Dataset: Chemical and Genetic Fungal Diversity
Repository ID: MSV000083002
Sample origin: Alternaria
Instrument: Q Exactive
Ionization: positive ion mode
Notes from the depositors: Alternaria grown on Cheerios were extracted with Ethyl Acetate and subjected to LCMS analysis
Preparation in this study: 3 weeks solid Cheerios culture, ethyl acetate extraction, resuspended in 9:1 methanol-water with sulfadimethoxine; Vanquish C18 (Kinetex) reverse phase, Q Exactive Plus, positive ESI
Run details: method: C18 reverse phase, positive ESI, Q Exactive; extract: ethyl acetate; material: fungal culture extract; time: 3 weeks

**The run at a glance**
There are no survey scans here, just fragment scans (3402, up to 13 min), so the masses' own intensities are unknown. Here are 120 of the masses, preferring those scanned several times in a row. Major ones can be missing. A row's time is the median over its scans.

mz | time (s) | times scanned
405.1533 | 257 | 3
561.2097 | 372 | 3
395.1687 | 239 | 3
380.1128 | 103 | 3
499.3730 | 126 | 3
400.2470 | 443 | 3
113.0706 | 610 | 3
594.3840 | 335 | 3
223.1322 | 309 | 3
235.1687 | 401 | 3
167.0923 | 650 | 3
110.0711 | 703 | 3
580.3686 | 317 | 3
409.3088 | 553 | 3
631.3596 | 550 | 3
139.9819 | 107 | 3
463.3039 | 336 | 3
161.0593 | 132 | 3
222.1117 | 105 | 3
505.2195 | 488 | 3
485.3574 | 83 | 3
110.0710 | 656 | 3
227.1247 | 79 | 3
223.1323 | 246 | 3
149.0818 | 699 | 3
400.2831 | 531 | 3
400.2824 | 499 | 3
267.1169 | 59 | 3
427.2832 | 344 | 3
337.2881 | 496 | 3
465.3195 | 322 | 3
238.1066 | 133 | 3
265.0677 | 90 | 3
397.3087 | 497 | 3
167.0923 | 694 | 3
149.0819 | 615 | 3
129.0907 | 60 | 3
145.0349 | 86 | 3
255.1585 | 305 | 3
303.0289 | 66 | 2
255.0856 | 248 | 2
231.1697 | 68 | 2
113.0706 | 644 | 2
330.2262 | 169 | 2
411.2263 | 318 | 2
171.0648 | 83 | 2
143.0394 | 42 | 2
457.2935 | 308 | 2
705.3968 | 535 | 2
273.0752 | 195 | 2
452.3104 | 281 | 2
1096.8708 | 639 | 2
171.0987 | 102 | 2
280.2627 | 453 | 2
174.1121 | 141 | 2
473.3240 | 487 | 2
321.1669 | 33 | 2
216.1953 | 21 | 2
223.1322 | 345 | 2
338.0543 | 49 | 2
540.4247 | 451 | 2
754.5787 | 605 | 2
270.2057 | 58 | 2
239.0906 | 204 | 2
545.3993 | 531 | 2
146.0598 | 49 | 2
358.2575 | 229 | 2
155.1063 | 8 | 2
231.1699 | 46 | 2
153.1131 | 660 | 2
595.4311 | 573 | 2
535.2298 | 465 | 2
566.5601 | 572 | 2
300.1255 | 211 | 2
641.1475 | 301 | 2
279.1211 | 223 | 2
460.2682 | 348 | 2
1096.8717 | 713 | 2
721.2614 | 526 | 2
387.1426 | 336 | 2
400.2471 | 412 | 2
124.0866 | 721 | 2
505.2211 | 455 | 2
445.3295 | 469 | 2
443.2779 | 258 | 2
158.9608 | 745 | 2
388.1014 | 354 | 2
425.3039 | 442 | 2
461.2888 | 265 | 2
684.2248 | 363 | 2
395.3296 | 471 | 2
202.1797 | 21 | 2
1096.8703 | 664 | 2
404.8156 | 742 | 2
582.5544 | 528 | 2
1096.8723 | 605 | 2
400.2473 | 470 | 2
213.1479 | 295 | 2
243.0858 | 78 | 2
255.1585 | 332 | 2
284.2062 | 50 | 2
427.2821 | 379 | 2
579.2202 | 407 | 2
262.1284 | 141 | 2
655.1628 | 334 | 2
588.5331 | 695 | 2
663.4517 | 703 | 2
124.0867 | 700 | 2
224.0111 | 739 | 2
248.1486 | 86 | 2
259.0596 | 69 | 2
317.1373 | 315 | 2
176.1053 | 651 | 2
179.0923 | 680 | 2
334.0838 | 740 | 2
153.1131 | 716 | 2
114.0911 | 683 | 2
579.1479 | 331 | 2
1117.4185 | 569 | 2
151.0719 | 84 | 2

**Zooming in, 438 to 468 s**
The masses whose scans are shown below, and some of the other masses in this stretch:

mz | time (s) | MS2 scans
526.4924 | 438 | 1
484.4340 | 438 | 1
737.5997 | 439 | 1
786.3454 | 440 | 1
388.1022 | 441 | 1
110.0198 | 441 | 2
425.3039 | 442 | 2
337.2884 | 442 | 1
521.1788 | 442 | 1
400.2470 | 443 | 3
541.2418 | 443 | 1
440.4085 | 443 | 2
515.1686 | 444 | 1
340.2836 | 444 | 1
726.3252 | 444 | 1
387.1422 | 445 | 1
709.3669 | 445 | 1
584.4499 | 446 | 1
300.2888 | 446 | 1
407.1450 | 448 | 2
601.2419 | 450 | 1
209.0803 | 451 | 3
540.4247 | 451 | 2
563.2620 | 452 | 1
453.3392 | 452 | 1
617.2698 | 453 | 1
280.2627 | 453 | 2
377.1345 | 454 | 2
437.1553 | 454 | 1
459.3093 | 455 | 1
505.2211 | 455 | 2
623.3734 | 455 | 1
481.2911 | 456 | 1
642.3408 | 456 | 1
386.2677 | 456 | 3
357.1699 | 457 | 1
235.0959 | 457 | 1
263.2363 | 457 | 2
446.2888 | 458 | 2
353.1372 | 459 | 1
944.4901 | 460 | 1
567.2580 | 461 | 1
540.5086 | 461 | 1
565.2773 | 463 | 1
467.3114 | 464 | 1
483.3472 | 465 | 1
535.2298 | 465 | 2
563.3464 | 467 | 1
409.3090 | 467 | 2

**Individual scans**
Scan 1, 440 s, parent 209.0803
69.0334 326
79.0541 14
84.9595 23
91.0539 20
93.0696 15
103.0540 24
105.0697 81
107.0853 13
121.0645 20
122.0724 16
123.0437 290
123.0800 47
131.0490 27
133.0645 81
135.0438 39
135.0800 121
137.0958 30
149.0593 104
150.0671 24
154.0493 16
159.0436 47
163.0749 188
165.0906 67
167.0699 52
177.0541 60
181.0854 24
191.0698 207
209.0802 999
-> Composition C11H13O4+; not identified further. Confidence 1.00.
Annotated peaks: 69.0334 C4H5O+; 79.0541 C6H7+; 91.0539 C7H7+; 93.0696 C7H9+; 103.0540 C8H7+; 105.0697 C8H9+; 107.0853 C8H11+; 121.0645 C8H9O+ (C3H4O3 lost); 123.0437 C7H7O2+ (C4H6O2 lost); 123.0800 C8H11O+ (C3H2O3 lost); 131.0490 C9H7O+ (C2H6O3 lost); 133.0645 C9H9O+ (C2H4O3 lost); 135.0438 C8H7O2+ (C3H6O2 lost); 135.0800 C9H11O+ (C2H2O3 lost); 137.0958 C9H13O+ (C2O3 lost); 149.0593 C9H9O2+ (C2H4O2 lost); 159.0436 C10H7O2+; 163.0749 C10H11O2+ (CH2O2 lost); 165.0906 C10H13O2+ (CO2 lost); 167.0699 C9H11O3+ (C2H2O lost); 177.0541 C10H9O3+ (CH4O lost); 181.0854 C10H13O3+ (CO lost); 191.0698 C11H11O3+ (H2O lost); 209.0802 precursor

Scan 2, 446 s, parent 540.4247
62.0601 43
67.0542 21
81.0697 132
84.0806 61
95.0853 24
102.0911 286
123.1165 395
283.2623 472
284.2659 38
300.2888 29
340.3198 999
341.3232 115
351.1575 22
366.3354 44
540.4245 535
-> Composition C31H58NO6+; not identified further. Confidence 0.99.
Annotated peaks: 62.0601 C2H8NO+; 81.0697 C6H9+; 84.0806 C5H10N+; 102.0911 C5H12NO+; 123.1165 C9H15+; 283.2623 C18H35O2+; 340.3198 C21H42NO2+; 366.3354 C23H44NO2+; 540.4245 precursor

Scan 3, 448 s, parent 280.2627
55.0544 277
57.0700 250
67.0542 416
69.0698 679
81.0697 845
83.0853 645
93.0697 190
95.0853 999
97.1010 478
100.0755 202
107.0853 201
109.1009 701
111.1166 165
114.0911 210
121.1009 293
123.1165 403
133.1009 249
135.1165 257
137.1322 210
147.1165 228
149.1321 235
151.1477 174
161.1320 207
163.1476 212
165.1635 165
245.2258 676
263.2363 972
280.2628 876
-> A weak lead: FA 18:2 amide, C18H33NO, [M+H]+. Confidence 0.66.
Annotated peaks: 55.0544 C4H7+; 57.0700 C4H9+; 67.0542 C5H7+; 69.0698 C5H9+; 81.0697 C6H9+; 83.0853 C6H11+; 93.0697 C7H9+; 95.0853 C7H11+; 97.1010 C7H13+; 100.0755 C5H10NO+; 107.0853 C8H11+; 109.1009 C8H13+; 111.1166 C8H15+; 114.0911 C6H12NO+; 121.1009 C9H13+; 123.1165 C9H15+; 133.1009 C10H13+; 135.1165 C10H15+; 137.1322 C10H17+; 147.1165 C11H15+; 149.1321 C11H17+; 151.1477 C11H19+; 163.1476 C12H19+; 165.1635 C12H21+; 245.2258 C18H29+ (H2O + NH3 lost); 263.2363 C18H31O+ (NH3 lost); 280.2628 precursor

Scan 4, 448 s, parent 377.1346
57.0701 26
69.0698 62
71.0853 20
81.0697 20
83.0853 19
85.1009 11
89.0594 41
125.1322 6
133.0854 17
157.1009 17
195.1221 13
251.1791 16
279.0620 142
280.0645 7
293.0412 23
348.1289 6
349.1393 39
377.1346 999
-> Ion formula probably C21H22NaO5+. Confidence 0.64.
Annotated peaks: 57.0701 C4H9+; 69.0698 C5H9+; 71.0853 C5H11+; 81.0697 C6H9+; 83.0853 C6H11+; 85.1009 C6H13+; 125.1322 C9H17+; 157.1009 C12H13+; 279.0620 C15H12NaO4+ (C6H10O lost); 293.0412 C15H10NaO5+ (C6H12 lost); 349.1393 C20H22NaO4+ (CO lost); 377.1346 precursor

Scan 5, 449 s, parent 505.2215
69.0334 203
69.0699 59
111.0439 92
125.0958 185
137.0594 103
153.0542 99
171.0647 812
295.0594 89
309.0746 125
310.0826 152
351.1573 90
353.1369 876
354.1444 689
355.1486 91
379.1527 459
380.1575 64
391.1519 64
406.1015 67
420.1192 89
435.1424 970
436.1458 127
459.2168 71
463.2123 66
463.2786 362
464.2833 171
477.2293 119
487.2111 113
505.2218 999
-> Precursor loses H2O to 487.2111. Tentative formulas, best first: C30H33O7+, score 0.87. Under C30H33O7+: peaks explained: 487.2111 C30H31O6+, 459.2168 C29H31O5+, 435.1424 C25H23O7+, 391.1519 C24H23O5+, 379.1527 C23H23O5+, 353.1369 C21H21O5+, 351.1573 C22H23O4+, 309.0746 C18H13O5+, 295.0594 C17H11O5+, 171.0647 C8H11O4+, 153.0542 C8H9O3+, 137.0594 C8H9O2+, 125.0958 C8H13O+, 111.0439 C6H7O2+, 69.0699 C5H9+, 69.0334 C4H5O+.

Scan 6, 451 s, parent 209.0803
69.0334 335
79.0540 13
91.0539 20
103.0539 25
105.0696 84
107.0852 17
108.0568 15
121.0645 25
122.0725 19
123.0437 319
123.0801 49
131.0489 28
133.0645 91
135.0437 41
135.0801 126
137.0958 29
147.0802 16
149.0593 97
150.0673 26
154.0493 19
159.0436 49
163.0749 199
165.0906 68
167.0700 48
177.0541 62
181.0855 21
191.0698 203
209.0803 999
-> Composition C11H13O4+; not identified further. Confidence 1.00.
Annotated peaks: 69.0334 C4H5O+; 91.0539 C7H7+; 103.0539 C8H7+; 105.0696 C8H9+; 107.0852 C8H11+; 121.0645 C8H9O+ (C3H4O3 lost); 123.0437 C7H7O2+ (C4H6O2 lost); 123.0801 C8H11O+ (C3H2O3 lost); 131.0489 C9H7O+ (C2H6O3 lost); 133.0645 C9H9O+ (C2H4O3 lost); 135.0437 C8H7O2+ (C3H6O2 lost); 135.0801 C9H11O+ (C2H2O3 lost); 137.0958 C9H13O+ (C2O3 lost); 147.0802 C10H11O+ (CH2O3 lost); 149.0593 C9H9O2+ (C2H4O2 lost); 159.0436 C10H7O2+; 163.0749 C10H11O2+ (CH2O2 lost); 165.0906 C10H13O2+ (CO2 lost); 167.0700 C9H11O3+ (C2H2O lost); 177.0541 C10H9O3+ (CH4O lost); 181.0855 C10H13O3+ (CO lost); 191.0698 C11H11O3+ (H2O lost); 209.0803 precursor

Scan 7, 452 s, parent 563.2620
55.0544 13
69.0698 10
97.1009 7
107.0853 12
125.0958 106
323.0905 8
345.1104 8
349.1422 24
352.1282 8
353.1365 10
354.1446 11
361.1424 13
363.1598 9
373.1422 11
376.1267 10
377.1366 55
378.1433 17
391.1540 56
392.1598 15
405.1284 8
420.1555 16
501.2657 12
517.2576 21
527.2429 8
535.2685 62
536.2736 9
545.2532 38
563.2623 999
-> Ion formula probably C33H39O8+. Confidence 0.81.
Annotated peaks: 55.0544 C4H7+; 69.0698 C5H9+; 97.1009 C7H13+; 107.0853 C8H11+; 125.0958 C8H13O+; 323.0905 C19H15O5+; 345.1104 C22H17O4+; 349.1422 C22H21O4+; 353.1365 C21H21O5+; 354.1446 C21H22O5+•; 361.1424 C23H21O4+; 373.1422 C24H21O4+; 377.1366 C23H21O5+; 391.1540 C24H23O5+; 420.1555 C25H24O6+•; 517.2576 C32H37O6+ (CH2O2 lost); 527.2429 C33H35O6+ (2 H2O lost); 535.2685 C32H39O7+ (CO lost); 545.2532 C33H37O7+ (H2O lost); 563.2623 precursor

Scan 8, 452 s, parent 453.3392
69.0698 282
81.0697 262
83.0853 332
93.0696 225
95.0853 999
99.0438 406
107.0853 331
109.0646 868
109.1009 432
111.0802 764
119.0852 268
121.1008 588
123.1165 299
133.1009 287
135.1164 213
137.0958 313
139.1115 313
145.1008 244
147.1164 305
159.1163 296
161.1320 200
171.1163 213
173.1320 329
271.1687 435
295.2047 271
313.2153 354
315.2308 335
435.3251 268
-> Low-mass fragments fit 173.1320 C13H17+, 171.1163 C13H15+, 161.1320 C12H17+, 159.1163 C12H15+, 147.1164 C11H15+, 145.1008 C11H13+, 139.1115 C9H15O+, 137.0958 C9H13O+, 135.1164 C10H15+, 133.1009 C10H13+, 123.1165 C9H15+, 121.1008 C9H13+, 119.0852 C9H11+, 111.0802 C7H11O+, 109.1009 C8H13+, 109.0646 C7H9O+, 107.0853 C8H11+, 99.0438 C5H7O2+, 95.0853 C7H11+, 93.0696 C7H9+, 83.0853 C6H11+, 81.0697 C6H9+, 69.0698 C5H9+. Tentative formulas, best first: C23H49O8+, score 0.38; C27H49O3S+, score 0.14.

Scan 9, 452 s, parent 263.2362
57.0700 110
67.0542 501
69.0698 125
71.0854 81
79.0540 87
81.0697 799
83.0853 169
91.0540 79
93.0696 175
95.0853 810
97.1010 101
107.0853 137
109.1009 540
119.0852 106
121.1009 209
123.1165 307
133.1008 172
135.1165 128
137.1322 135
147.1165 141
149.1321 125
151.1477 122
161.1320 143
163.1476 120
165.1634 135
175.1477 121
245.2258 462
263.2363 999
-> Composition C18H31O+; not identified further. Confidence 1.00.
Annotated peaks: 57.0700 C4H9+; 67.0542 C5H7+; 69.0698 C5H9+; 71.0854 C5H11+; 79.0540 C6H7+; 81.0697 C6H9+; 83.0853 C6H11+; 91.0540 C7H7+; 93.0696 C7H9+; 95.0853 C7H11+; 97.1010 C7H13+; 107.0853 C8H11+; 109.1009 C8H13+; 119.0852 C9H11+; 121.1009 C9H13+; 123.1165 C9H15+; 133.1008 C10H13+; 135.1165 C10H15+; 137.1322 C10H17+; 147.1165 C11H15+; 149.1321 C11H17+; 151.1477 C11H19+; 161.1320 C12H17+; 163.1476 C12H19+; 165.1634 C12H21+ (C6H10O lost); 175.1477 C13H19+ (C5H12O lost); 245.2258 C18H29+ (H2O lost); 263.2363 precursor

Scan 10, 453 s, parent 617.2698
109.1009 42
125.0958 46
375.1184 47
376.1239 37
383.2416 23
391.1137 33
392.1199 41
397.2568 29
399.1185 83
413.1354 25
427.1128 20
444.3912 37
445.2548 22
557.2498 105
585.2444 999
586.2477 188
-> Precursor loses CH4O to 585.2444, C2H4O2 to 557.2498.

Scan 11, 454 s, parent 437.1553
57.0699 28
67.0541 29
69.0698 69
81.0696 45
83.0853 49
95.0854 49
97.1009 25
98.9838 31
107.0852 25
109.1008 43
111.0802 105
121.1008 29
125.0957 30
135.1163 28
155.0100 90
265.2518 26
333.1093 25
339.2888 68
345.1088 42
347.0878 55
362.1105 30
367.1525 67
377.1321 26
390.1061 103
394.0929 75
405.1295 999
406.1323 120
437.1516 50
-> Ion formula probably C23H26NaO7+. Confidence 0.77.
Annotated peaks: 69.0698 C5H9+; 81.0696 C6H9+; 83.0853 C6H11+; 95.0854 C7H11+; 109.1008 C8H13+; 111.0802 C7H11O+; 345.1088 C20H18NaO4+ (C3H8O3 lost); 347.0878 C19H16NaO5+ (C4H10O2 lost); 367.1525 C22H23O5+ (CH3NaO2 lost); 405.1295 C22H22NaO6+ (CH4O lost); 437.1516 precursor

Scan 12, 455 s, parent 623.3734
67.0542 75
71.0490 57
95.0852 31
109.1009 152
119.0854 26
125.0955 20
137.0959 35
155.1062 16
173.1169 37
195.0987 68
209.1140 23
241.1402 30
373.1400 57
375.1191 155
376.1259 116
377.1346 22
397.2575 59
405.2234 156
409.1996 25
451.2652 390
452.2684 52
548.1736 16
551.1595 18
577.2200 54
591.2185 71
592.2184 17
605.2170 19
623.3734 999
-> Ion C32H56NaO10+, likely [M+Na]+ of C32H56O10; structure open. Confidence 0.91.
Annotated peaks: 67.0542 C5H7+; 71.0490 C4H7O+; 95.0852 C7H11+; 109.1009 C8H13+; 119.0854 C9H11+; 125.0955 C8H13O+; 137.0959 C9H13O+; 155.1062 C9H15O2+; 173.1169 C9H17O3+; 195.0987 C9H16NaO3+; 209.1140 C10H18NaO3+; 241.1402 C11H22NaO4+; 397.2575 C22H37O6+; 405.2234 C21H34NaO6+; 451.2652 C23H40NaO7+; 623.3734 precursor

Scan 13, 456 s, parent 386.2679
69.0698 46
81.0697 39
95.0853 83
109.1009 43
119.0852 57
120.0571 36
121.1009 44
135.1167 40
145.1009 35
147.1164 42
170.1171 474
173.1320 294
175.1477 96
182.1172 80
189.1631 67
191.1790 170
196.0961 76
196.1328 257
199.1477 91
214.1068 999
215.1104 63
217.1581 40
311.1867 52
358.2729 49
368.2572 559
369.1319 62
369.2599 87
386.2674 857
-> Ion C24H36NO3+, likely [M+H]+ of C24H35NO3; structure open. Confidence 0.92.
Annotated peaks: 69.0698 C5H9+; 95.0853 C7H11+; 109.1009 C8H13+; 119.0852 C9H11+; 121.1009 C9H13+; 147.1164 C11H15+; 170.1171 C9H16NO2+; 173.1320 C13H17+; 175.1477 C13H19+; 182.1172 C10H16NO2+; 189.1631 C14H21+; 191.1790 C14H23+; 196.0961 C10H14NO3+; 196.1328 C11H18NO2+; 199.1477 C15H19+; 358.2729 C23H36NO2+ (CO lost); 368.2572 C24H34NO2+ (H2O lost); 386.2674 precursor

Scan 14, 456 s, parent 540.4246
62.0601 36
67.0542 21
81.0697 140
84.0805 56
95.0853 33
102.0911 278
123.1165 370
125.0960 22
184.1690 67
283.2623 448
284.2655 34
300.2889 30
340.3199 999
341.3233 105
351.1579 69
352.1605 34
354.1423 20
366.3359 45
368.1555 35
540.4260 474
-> Ion C31H58NO6+, likely [M+H]+ of C31H57NO6; structure open. Confidence 0.94. Class: Fatty Acyls.
Possible structures for C31H57NO6 [M+H]+ (probability): 0.23 CCCCCCCCCCCCCCCC(=O)OCCN1C(C)(C)CC(OC(=O)CCC(=O)O)CC1(C)C (in silico); 0.77 not listed
Annotated peaks: 81.0697 C6H9+; 84.0805 C5H10N+; 102.0911 C5H12NO+; 123.1165 C9H15+; 184.1690 C11H22NO+; 283.2623 C18H35O2+; 340.3199 C21H42NO2+; 366.3359 C23H44NO2+; 540.4260 precursor

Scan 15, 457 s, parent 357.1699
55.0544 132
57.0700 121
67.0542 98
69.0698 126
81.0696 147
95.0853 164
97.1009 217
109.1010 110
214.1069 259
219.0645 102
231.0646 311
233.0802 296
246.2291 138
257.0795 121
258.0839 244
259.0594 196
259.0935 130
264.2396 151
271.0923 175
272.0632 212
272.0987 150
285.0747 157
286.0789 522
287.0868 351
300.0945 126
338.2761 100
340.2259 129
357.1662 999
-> Low-mass fragments fit 109.1010 C8H13+, 97.1009 C7H13+, 95.0853 C7H11+, 81.0696 C6H9+, 69.0698 C5H9+, 67.0542 C5H7+, 57.0700 C4H9+, 55.0544 C4H7+.

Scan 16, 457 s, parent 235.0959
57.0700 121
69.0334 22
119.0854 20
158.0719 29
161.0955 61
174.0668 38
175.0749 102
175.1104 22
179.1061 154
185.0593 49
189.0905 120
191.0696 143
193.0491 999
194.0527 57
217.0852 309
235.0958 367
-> Composition C13H15O4+; not identified further. Confidence 1.00.
Annotated peaks: 57.0700 C4H9+; 161.0955 C11H13O+ (C2H2O3 lost); 175.0749 C11H11O2+ (C2H4O2 lost); 179.1061 C11H15O2+ (C2O2 lost); 185.0593 C12H9O2+; 189.0905 C12H13O2+ (CH2O2 lost); 191.0696 C11H11O3+ (C2H4O lost); 193.0491 C10H9O4+ (C3H6 lost); 217.0852 C13H13O3+ (H2O lost); 235.0958 precursor

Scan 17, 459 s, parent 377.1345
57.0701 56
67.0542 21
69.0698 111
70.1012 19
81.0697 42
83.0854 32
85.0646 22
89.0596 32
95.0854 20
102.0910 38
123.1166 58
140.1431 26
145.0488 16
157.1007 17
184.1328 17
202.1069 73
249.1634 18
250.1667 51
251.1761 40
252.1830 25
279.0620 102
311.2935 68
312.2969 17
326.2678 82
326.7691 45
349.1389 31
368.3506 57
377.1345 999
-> Precursor loses CO to 349.1389. Low-mass fragments fit 157.1007 C12H13+, 140.1431 C9H18N+, 123.1166 C9H15+, 102.0910 C5H12NO+, 95.0854 C7H11+, 89.0596 C4H9O2+, 85.0646 C5H9O+, 83.0854 C6H11+, 81.0697 C6H9+, 69.0698 C5H9+, 67.0542 C5H7+, 57.0701 C4H9+. Possible markers: 89.0596 (polyethylene glycol unit).

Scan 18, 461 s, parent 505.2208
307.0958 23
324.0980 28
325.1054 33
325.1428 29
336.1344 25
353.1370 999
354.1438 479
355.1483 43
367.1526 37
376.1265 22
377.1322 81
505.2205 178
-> Ion formula probably C30H33O7+. Confidence 0.58.
Annotated peaks: 353.1370 C21H21O5+; 354.1438 C21H22O5+•; 505.2205 precursor

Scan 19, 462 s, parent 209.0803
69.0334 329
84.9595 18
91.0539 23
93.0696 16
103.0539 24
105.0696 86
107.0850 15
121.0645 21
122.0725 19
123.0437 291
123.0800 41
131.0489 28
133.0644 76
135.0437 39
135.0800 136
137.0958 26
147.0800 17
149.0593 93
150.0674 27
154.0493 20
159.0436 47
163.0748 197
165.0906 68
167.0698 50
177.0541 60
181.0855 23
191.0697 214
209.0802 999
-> Composition C11H13O4+; not identified further. Confidence 1.00.
Annotated peaks: 69.0334 C4H5O+; 91.0539 C7H7+; 93.0696 C7H9+; 103.0539 C8H7+; 105.0696 C8H9+; 107.0850 C8H11+; 121.0645 C8H9O+ (C3H4O3 lost); 123.0437 C7H7O2+ (C4H6O2 lost); 123.0800 C8H11O+ (C3H2O3 lost); 131.0489 C9H7O+ (C2H6O3 lost); 133.0644 C9H9O+ (C2H4O3 lost); 135.0437 C8H7O2+ (C3H6O2 lost); 135.0800 C9H11O+ (C2H2O3 lost); 137.0958 C9H13O+ (C2O3 lost); 147.0800 C10H11O+ (CH2O3 lost); 149.0593 C9H9O2+ (C2H4O2 lost); 159.0436 C10H7O2+; 163.0748 C10H11O2+ (CH2O2 lost); 165.0906 C10H13O2+ (CO2 lost); 167.0698 C9H11O3+ (C2H2O lost); 177.0541 C10H9O3+ (CH4O lost); 181.0855 C10H13O3+ (CO lost); 191.0697 C11H11O3+ (H2O lost); 209.0802 precursor

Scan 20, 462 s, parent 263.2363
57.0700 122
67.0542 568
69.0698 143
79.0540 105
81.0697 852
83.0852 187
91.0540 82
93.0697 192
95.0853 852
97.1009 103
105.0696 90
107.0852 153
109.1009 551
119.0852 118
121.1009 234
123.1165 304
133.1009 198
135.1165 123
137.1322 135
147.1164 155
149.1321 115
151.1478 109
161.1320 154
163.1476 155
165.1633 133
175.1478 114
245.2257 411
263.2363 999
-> Composition C18H31O+; not identified further. Confidence 1.00.
Annotated peaks: 57.0700 C4H9+; 67.0542 C5H7+; 69.0698 C5H9+; 79.0540 C6H7+; 81.0697 C6H9+; 83.0852 C6H11+; 91.0540 C7H7+; 93.0697 C7H9+; 95.0853 C7H11+; 97.1009 C7H13+; 105.0696 C8H9+; 107.0852 C8H11+; 109.1009 C8H13+; 119.0852 C9H11+; 121.1009 C9H13+; 123.1165 C9H15+; 133.1009 C10H13+; 135.1165 C10H15+; 137.1322 C10H17+; 147.1164 C11H15+; 149.1321 C11H17+; 151.1478 C11H19+; 161.1320 C12H17+; 163.1476 C12H19+; 165.1633 C12H21+ (C6H10O lost); 175.1478 C13H19+ (C5H12O lost); 245.2257 C18H29+ (H2O lost); 263.2363 precursor

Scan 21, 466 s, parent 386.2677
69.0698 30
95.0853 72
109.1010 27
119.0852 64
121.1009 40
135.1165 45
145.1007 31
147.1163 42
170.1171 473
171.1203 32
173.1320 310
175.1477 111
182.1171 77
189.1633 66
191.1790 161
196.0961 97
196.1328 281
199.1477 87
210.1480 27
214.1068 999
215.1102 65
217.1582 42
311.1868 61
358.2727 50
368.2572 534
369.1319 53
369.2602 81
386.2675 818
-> Ion C24H36NO3+, likely [M+H]+ of C24H35NO3; structure open. Confidence 0.92.
Annotated peaks: 95.0853 C7H11+; 119.0852 C9H11+; 135.1165 C10H15+; 147.1163 C11H15+; 170.1171 C9H16NO2+; 173.1320 C13H17+; 175.1477 C13H19+; 182.1171 C10H16NO2+; 189.1633 C14H21+; 191.1790 C14H23+; 196.0961 C10H14NO3+; 196.1328 C11H18NO2+; 199.1477 C15H19+; 217.1582 C15H21O+; 358.2727 C23H36NO2+ (CO lost); 368.2572 C24H34NO2+ (H2O lost); 386.2675 precursor

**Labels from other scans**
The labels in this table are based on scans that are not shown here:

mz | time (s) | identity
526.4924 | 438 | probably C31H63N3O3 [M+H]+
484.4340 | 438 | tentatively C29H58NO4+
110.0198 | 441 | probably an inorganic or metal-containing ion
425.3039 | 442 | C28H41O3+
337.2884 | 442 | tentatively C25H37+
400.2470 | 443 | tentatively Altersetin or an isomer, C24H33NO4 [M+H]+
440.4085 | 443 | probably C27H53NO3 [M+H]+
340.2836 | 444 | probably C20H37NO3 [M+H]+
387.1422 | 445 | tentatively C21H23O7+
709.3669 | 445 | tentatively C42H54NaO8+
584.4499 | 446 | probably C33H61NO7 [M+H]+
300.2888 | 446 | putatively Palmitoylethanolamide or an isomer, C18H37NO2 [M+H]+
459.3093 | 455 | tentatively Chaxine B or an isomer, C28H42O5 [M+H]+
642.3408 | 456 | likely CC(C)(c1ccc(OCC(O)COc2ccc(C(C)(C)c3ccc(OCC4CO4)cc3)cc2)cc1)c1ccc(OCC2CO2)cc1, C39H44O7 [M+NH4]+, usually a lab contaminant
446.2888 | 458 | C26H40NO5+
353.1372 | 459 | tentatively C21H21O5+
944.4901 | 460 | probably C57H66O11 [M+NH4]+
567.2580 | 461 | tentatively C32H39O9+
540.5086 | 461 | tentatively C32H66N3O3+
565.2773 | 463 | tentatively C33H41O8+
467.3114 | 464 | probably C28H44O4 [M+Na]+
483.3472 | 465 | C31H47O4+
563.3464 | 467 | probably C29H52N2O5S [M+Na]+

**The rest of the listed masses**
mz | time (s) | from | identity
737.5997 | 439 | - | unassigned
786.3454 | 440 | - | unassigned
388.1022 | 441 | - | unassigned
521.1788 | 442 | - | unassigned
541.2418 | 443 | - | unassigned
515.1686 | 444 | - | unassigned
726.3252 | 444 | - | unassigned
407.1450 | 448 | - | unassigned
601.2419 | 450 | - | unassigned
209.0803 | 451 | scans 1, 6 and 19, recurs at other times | C11H13O4+ (perhaps background, or a peak's tail)
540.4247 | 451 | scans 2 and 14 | probably C31H57NO6 [M+H]+
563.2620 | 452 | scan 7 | tentatively C33H39O8+
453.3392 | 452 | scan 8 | unassigned
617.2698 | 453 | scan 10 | unassigned
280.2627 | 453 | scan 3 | tentatively FA 18:2 amide, C18H33NO [M+H]+
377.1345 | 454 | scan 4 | tentatively C21H22NaO5+
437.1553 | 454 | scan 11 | tentatively C23H26NaO7+
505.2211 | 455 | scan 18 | tentatively C30H33O7+
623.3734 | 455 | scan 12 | probably C32H56O10 [M+Na]+
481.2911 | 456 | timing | probably [M+Na]+ of the molecule that gives 459.3093 (tentatively Chaxine B or an isomer)
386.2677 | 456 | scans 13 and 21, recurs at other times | probably C24H35NO3 [M+H]+ (perhaps background, or a peak's tail)
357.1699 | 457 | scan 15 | unassigned
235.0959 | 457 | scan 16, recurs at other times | C13H15O4+ (perhaps background, or a peak's tail)
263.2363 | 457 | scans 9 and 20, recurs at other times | C18H31O+ (perhaps background, or a peak's tail)
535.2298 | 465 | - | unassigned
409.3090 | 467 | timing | probably [M+H-2H2O]+ of the molecule that gives 467.3114 (C28H44O4)

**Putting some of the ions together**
- At 455 s, 2 masses probably come from one molecule, tentatively Chaxine B or an isomer (C28H42O5): 459.3093 [M+H]+ and 481.2911 [M+Na]+.
- At 464 s, 2 masses probably come from one molecule, C28H44O4: 467.3114 [M+Na]+ and 409.3090 [M+H-2H2O]+.